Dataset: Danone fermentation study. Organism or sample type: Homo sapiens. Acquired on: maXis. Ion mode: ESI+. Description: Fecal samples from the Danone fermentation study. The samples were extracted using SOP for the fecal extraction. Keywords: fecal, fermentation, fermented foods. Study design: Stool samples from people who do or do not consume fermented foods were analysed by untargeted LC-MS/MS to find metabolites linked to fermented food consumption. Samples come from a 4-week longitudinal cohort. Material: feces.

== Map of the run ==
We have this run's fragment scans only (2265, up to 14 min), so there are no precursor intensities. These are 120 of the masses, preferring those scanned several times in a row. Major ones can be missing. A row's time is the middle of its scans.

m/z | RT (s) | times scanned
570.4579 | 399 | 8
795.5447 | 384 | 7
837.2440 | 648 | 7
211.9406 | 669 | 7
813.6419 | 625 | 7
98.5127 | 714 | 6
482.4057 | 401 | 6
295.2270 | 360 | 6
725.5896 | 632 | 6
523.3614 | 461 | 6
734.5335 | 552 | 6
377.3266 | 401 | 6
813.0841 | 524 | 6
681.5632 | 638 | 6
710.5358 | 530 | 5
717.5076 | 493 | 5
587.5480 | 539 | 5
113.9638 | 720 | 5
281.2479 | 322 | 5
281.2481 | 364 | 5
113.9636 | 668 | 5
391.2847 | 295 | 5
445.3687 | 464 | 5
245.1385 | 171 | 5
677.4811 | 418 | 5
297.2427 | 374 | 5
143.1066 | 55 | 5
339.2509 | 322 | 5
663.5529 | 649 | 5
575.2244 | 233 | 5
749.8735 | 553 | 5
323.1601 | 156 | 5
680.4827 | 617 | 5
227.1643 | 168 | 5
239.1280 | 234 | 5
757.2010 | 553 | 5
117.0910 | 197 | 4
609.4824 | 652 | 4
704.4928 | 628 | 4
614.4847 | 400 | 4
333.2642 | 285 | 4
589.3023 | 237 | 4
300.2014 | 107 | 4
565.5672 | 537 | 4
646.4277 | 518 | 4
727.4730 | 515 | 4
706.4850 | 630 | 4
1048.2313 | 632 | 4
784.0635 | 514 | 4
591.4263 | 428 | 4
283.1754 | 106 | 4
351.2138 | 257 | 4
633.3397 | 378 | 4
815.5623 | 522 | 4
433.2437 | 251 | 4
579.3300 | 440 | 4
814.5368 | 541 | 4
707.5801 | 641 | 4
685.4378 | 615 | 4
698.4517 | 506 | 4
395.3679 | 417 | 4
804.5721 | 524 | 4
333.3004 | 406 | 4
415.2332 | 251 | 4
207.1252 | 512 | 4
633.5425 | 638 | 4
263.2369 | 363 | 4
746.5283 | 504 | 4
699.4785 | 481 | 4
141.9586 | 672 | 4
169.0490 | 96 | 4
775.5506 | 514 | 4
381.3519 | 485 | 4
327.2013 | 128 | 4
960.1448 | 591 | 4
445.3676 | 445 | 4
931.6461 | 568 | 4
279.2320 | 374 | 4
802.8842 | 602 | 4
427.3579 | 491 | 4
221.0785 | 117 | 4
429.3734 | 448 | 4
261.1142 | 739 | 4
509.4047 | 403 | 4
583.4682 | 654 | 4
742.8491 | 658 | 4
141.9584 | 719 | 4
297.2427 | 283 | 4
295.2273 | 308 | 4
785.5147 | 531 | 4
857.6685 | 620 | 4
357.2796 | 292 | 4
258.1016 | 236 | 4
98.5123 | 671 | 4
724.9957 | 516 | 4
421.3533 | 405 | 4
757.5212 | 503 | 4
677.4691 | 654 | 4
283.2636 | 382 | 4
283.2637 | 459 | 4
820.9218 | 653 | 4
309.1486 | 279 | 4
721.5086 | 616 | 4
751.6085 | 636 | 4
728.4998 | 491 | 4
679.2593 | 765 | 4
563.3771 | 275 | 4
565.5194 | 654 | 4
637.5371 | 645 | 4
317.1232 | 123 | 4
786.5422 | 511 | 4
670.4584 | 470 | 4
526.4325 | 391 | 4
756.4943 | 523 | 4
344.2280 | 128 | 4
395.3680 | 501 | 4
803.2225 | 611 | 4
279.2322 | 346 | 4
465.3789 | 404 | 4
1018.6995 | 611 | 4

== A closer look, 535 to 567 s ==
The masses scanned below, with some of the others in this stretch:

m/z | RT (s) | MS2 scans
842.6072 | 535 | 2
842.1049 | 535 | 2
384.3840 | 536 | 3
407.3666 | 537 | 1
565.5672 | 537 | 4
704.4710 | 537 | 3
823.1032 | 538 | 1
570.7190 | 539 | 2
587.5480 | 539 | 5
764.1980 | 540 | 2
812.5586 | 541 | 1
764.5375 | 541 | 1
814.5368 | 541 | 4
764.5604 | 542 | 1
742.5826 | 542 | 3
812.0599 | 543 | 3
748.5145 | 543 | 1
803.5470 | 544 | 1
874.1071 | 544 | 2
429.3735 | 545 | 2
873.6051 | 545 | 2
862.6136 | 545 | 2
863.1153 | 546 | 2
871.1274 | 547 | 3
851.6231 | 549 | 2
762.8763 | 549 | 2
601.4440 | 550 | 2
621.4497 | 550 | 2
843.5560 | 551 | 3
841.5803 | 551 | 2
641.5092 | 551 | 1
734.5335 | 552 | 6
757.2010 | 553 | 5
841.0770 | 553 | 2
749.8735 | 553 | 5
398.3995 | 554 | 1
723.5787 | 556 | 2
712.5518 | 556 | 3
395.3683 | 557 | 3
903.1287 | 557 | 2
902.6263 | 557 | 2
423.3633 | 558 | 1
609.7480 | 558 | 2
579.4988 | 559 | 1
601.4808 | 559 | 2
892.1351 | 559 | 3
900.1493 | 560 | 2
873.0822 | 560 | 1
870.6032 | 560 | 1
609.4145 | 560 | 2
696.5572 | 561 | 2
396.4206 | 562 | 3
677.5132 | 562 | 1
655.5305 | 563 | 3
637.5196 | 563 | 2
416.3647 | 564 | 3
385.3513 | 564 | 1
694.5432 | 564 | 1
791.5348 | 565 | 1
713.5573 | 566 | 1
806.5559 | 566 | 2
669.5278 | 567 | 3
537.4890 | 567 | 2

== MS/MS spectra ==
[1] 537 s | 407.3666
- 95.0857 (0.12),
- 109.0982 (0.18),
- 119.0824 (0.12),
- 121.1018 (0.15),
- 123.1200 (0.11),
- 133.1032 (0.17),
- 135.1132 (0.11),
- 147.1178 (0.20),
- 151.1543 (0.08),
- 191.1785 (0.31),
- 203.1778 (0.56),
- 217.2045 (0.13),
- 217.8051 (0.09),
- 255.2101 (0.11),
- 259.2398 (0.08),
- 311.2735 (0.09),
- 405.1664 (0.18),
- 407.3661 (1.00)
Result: Best ion formula, uncertain: C30H47+.

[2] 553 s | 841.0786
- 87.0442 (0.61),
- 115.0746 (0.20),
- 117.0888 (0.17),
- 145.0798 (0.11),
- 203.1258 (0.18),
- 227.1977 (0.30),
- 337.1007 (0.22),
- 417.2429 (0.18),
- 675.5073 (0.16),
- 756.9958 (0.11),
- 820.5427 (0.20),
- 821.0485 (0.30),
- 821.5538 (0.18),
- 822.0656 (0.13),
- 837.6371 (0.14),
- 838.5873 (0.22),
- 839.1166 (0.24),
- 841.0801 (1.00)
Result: Fragments with one fitting formula: 87.0442 C4H7O2+.

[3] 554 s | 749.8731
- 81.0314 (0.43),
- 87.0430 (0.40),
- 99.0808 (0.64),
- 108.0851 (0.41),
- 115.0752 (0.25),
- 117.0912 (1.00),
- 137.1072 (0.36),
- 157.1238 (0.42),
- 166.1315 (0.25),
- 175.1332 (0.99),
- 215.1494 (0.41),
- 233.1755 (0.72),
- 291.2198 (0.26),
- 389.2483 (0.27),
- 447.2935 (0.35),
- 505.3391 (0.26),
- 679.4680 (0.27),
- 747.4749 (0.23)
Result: Fragments with one fitting formula: 137.1072 C8H13N2+, 117.0912 C6H13O2+, 115.0752 C6H11O2+, 99.0808 C6H11O+.

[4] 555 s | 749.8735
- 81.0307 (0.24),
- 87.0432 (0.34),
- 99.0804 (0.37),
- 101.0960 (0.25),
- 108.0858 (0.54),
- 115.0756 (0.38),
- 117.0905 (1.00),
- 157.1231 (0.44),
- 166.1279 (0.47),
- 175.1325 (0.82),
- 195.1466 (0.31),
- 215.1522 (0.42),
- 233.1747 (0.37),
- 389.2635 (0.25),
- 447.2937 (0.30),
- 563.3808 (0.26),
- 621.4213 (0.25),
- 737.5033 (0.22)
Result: Fragments with one fitting formula: 157.1231 C9H17O2+, 115.0756 C6H11O2+, 101.0960 C6H13O+, 99.0804 C6H11O+.

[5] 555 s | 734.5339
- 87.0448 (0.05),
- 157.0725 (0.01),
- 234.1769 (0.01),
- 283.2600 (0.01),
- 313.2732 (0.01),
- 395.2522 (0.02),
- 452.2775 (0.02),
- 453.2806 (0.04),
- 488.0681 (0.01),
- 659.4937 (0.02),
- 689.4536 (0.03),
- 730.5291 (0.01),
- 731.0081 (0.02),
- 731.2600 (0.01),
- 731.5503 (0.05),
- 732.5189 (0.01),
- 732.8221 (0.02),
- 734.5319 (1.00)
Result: Best ion formula, uncertain: C44H73NNaO6+. Another ion of the same compound would help confirm this.

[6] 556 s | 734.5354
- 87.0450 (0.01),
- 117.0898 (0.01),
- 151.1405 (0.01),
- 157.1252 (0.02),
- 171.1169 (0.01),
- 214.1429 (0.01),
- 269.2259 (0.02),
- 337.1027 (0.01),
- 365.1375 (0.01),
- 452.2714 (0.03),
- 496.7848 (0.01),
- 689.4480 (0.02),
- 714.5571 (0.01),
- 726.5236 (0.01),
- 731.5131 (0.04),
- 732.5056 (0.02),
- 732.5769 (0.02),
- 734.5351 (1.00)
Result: Best ion formula, uncertain: C44H73NNaO6+. Another ion of the same compound would help confirm this.

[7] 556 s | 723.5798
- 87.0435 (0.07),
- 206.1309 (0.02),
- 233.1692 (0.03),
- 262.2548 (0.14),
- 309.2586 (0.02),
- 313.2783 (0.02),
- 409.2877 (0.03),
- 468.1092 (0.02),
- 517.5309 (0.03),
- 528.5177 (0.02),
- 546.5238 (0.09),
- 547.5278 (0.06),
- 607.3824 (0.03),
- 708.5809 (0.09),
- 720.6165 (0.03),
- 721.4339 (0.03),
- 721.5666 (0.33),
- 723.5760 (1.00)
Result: Fragments with one fitting formula: 87.0435 C4H7O2+.

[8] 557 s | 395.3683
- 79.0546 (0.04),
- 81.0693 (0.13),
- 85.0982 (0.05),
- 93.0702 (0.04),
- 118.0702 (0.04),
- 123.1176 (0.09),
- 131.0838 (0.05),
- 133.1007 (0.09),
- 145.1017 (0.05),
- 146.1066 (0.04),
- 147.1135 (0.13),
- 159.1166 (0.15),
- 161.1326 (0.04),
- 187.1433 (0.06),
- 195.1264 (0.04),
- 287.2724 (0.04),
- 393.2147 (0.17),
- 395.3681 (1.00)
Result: Best ion formula, uncertain: C29H47+.

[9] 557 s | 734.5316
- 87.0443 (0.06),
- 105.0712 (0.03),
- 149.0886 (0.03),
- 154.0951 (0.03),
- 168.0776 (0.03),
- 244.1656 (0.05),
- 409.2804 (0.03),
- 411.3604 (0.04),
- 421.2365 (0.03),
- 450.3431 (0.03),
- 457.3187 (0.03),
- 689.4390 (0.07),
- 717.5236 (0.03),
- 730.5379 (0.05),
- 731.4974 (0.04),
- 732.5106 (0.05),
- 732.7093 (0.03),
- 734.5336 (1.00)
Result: Best ion formula, uncertain: C44H73NNaO6+. Another ion of the same compound would help confirm this.

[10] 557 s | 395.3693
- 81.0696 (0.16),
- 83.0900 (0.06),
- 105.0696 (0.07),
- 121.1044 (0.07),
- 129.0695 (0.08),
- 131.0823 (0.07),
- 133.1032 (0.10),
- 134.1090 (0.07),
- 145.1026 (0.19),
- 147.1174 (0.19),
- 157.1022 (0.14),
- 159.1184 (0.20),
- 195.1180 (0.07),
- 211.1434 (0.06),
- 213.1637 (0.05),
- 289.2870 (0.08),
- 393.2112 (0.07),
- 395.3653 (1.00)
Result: Best ion formula, uncertain: C29H47+. A better scan would help confirm this.

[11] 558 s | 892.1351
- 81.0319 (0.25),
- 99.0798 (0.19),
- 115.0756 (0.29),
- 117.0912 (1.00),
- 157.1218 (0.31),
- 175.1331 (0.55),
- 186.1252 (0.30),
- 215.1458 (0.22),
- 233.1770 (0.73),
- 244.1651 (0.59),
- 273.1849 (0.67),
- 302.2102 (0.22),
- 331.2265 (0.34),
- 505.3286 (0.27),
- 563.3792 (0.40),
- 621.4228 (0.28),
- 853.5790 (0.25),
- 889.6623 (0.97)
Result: Fragments with one fitting formula: 117.0912 C6H13O2+, 115.0756 C6H11O2+.

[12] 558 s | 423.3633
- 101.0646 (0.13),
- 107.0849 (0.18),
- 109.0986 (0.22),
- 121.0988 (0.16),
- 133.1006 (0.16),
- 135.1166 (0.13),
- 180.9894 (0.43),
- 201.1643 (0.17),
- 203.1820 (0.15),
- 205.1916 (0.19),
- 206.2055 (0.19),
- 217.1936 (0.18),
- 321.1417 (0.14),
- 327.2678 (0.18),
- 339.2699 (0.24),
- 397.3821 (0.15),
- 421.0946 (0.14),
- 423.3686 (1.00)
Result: Fragments with one fitting formula: 135.1166 C10H15+, 133.1006 C10H13+, 107.0849 C8H11+.

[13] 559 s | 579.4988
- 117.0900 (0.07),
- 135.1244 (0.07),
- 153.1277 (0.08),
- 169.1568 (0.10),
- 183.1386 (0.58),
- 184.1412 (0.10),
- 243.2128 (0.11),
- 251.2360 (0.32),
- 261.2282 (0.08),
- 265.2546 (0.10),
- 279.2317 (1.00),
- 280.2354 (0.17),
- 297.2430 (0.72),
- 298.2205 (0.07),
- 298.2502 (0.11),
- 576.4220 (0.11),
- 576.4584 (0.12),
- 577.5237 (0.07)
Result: Best ion formula, uncertain: C36H67O5+.
Assigned peaks: m/z 297.2430 C18H33O3+; m/z 279.2317 C18H31O2+; m/z 251.2360 C17H31O+; m/z 183.1386 C11H19O2+; m/z 153.1277 C10H17O+

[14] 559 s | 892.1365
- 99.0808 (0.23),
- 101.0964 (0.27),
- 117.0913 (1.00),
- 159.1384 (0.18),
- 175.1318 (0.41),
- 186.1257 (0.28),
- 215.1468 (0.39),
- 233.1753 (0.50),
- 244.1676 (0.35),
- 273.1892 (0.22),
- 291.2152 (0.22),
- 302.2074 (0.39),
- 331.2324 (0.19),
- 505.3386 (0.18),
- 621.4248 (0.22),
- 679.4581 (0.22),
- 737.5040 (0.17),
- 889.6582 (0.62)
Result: Fragments with one fitting formula: 159.1384 C9H19O2+, 117.0913 C6H13O2+, 101.0964 C6H13O+, 99.0808 C6H11O+.

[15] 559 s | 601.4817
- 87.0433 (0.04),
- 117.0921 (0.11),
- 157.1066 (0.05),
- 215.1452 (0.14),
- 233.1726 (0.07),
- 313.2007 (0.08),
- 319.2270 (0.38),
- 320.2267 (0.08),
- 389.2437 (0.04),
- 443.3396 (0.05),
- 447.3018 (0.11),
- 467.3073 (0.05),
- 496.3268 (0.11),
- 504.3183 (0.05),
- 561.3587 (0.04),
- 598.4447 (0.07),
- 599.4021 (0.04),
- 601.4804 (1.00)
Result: Best ion formula, uncertain: C36H66NaO5+. Another ion of the same compound would help confirm this.

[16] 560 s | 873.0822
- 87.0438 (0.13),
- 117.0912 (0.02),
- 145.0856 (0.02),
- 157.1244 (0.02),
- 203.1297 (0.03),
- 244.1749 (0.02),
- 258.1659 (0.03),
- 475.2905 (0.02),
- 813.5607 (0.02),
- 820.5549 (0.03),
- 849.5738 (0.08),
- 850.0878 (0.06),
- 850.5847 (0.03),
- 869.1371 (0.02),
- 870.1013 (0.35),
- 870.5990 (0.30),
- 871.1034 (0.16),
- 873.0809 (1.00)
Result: Fragments with one fitting formula: 117.0912 C6H13O2+, 87.0438 C4H7O2+.

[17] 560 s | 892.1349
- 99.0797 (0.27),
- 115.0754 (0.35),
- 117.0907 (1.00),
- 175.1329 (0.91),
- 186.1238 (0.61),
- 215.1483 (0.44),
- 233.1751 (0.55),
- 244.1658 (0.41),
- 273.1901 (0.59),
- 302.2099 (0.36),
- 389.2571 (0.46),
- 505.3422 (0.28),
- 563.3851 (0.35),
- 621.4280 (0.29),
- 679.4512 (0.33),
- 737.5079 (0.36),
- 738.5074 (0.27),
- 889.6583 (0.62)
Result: Fragments with one fitting formula: 115.0754 C6H11O2+.

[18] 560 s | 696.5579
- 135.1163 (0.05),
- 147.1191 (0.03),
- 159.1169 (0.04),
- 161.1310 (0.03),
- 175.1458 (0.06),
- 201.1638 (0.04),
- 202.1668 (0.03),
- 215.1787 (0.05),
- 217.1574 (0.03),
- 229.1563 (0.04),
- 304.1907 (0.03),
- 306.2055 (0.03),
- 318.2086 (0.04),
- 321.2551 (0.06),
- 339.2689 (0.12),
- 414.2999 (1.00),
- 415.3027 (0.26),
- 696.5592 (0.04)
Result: Best ion formula, uncertain: C44H74NO5+. A better scan would help confirm this.
Assigned peaks: m/z 696.5592 precursor; m/z 414.2999 C26H40NO3+; m/z 339.2689 C24H35O+; m/z 215.1787 C16H23+; m/z 159.1169 C12H15+; m/z 135.1163 C10H15+

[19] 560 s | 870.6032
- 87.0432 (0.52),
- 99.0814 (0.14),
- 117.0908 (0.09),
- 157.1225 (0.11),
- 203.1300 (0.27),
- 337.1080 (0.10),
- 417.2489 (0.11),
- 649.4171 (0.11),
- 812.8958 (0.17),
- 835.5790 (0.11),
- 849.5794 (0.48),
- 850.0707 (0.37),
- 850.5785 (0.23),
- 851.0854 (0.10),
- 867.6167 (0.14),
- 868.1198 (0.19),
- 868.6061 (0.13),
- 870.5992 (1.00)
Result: Fragments with one fitting formula: 157.1225 C9H17O2+, 117.0908 C6H13O2+.

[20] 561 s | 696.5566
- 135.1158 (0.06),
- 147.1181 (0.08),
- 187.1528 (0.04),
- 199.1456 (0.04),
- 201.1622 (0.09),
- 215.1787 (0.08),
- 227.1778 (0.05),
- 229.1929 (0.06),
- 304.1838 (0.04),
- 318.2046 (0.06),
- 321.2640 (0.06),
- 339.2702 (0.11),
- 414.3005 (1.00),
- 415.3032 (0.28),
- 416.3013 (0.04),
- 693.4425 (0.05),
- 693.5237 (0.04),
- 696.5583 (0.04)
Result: Best ion formula, uncertain: C44H74NO5+. A better scan would help confirm this.
Assigned peaks: m/z 696.5583 precursor; m/z 414.3005 C26H40NO3+; m/z 321.2640 C17H37O5+; m/z 215.1787 C16H23+

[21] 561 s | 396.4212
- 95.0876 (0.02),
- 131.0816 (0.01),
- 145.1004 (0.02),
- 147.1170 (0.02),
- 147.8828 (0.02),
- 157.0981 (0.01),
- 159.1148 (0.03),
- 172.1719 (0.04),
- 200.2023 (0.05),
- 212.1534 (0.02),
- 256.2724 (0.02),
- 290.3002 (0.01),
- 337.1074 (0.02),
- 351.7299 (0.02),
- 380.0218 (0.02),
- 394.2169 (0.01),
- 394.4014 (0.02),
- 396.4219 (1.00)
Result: Best ion formula, uncertain: C26H54NO+. A better scan would help confirm this.

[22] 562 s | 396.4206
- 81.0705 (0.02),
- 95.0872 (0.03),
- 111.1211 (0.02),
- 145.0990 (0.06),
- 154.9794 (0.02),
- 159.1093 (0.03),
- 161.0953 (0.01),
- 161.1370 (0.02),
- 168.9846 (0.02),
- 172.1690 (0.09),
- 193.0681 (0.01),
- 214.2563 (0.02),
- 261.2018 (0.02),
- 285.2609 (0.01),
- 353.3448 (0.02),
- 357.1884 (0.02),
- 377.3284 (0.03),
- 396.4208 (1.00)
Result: Best ion formula, uncertain: C26H54NO+.

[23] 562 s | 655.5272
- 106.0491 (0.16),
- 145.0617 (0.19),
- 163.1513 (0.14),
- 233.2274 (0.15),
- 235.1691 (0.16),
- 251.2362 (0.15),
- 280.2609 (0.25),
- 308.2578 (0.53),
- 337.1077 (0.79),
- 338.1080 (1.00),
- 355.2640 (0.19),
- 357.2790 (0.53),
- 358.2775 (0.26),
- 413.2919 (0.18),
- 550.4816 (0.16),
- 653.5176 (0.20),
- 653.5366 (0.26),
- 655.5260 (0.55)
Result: The ion is C37H71N2O7+. A better scan would help confirm this.

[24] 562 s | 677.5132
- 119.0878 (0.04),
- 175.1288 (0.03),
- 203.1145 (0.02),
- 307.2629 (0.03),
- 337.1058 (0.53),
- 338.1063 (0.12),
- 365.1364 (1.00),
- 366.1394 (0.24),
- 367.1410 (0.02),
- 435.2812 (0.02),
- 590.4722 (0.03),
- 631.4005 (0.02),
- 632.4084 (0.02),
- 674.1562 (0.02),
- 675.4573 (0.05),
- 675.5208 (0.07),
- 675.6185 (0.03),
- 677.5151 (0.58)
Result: Best ion formula, uncertain: C42H70NaO5+. Another ion of the same compound would help confirm this.

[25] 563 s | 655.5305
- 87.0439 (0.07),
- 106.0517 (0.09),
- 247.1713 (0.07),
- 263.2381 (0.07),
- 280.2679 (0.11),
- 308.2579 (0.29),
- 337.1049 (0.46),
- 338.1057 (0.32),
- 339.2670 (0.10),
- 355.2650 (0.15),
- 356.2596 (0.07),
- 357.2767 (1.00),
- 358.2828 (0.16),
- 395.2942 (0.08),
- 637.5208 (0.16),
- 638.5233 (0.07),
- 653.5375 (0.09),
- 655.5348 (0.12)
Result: The ion is C42H71O5+. A better scan would help confirm this.

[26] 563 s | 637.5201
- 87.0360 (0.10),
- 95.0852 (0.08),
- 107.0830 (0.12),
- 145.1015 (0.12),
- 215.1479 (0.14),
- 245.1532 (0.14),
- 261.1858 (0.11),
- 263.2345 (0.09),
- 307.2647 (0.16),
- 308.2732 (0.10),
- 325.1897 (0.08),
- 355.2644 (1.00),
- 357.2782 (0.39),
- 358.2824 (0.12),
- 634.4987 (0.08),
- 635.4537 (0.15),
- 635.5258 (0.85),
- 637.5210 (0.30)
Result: Best ion formula, uncertain: C42H69O4+.
Assigned peaks: m/z 637.5210 precursor; m/z 357.2782 C24H37O2+; m/z 355.2644 C24H35O2+; m/z 261.1858 C17H25O2+; m/z 245.1532 C16H21O2+; m/z 145.1015 C11H13+; m/z 95.0852 C7H11+

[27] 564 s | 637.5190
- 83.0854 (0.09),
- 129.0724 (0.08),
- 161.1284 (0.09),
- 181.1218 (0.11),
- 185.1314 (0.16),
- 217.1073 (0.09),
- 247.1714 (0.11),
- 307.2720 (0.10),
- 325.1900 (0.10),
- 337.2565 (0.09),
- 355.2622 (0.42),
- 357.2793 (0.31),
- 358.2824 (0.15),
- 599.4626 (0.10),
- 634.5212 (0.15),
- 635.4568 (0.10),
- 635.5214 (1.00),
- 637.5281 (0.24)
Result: Best ion formula, uncertain: C42H69O4+.

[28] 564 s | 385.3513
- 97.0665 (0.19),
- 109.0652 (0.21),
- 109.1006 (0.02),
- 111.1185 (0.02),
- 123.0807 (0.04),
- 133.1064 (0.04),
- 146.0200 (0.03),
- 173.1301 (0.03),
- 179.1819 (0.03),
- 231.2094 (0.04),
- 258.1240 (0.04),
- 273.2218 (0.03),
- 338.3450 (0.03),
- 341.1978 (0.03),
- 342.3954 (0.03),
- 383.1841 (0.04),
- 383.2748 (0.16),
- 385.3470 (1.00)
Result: Fragments with one fitting formula: 123.0807 C8H11O+, 109.1006 C8H13+, 109.0652 C7H9O+.

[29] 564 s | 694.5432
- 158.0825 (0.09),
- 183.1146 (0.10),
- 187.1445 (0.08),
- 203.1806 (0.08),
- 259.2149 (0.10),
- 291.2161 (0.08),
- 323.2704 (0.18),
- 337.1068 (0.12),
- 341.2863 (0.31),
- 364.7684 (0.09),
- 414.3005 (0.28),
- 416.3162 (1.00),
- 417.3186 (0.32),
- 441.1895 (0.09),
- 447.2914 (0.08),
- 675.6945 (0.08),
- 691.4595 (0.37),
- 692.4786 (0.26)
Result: The ion is C44H72NO5+. A better scan would help confirm this.

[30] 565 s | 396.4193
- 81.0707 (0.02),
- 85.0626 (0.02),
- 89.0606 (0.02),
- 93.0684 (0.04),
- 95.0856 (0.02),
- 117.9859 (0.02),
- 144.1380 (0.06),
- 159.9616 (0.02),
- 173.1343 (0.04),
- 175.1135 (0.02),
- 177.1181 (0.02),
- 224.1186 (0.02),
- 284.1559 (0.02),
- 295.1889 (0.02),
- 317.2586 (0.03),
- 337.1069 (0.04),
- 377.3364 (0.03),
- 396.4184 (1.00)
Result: Best ion formula, uncertain: C26H54NO+. A better scan would help confirm this.

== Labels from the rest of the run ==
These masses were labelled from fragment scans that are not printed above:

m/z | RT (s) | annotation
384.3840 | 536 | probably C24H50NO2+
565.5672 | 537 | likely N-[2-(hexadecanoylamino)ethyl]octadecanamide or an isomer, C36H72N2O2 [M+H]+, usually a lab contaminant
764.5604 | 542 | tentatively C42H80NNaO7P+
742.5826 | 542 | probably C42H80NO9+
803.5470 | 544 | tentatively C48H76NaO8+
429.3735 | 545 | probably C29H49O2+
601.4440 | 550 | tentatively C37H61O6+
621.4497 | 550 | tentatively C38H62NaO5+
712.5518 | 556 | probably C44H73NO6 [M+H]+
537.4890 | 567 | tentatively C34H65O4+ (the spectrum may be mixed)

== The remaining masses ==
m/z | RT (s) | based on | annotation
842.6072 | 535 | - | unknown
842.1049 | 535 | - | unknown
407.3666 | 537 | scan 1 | tentatively C30H47+
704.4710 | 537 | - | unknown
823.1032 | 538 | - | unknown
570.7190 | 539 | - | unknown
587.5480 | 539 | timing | probably [M+Na]+ of the molecule that gives 565.5672 (likely N-[2-(hexadecanoylamino)ethyl]octadecanamide or an isomer), usually a lab contaminant
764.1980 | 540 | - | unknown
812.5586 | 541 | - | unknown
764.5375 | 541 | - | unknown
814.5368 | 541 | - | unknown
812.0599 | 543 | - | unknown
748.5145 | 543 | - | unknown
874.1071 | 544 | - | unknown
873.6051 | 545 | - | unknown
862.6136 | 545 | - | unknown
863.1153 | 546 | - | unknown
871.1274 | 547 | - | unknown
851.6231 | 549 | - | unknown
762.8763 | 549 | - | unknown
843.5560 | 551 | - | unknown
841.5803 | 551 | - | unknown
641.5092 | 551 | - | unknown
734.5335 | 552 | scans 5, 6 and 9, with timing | probably [M+Na]+ of the molecule that gives 712.5518 (C44H73NO6)
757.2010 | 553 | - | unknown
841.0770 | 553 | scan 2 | unknown
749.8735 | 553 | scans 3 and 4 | unknown
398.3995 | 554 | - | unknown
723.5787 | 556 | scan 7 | unknown
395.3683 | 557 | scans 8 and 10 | tentatively C29H47+
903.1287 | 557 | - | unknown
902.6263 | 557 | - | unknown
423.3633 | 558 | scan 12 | unknown
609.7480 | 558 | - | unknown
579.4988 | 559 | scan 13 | tentatively C36H67O5+
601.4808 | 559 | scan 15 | tentatively C36H66NaO5+
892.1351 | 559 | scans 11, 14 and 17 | unknown
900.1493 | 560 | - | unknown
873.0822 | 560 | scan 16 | unknown
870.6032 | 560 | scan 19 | unknown
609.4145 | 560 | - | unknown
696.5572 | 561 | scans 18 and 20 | tentatively C44H74NO5+
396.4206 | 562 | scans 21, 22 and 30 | tentatively C26H54NO+
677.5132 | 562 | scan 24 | tentatively C42H70NaO5+
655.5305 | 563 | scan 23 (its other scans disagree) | probably C37H71N2O7+
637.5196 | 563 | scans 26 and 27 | tentatively C42H69O4+
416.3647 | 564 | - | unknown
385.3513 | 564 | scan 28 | unknown
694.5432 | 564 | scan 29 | probably C44H72NO5+
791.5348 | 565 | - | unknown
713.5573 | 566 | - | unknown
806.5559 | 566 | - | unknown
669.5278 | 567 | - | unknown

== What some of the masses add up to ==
- At 537 s, 2 masses probably come from one molecule, likely N-[2-(hexadecanoylamino)ethyl]octadecanamide or an isomer (C36H72N2O2), usually a lab contaminant: 565.5672 [M+H]+ and 587.5480 [M+Na]+.
- At 556 s, 2 masses probably come from one molecule, C44H73NO6: 712.5518 [M+H]+ and 734.5335 [M+Na]+.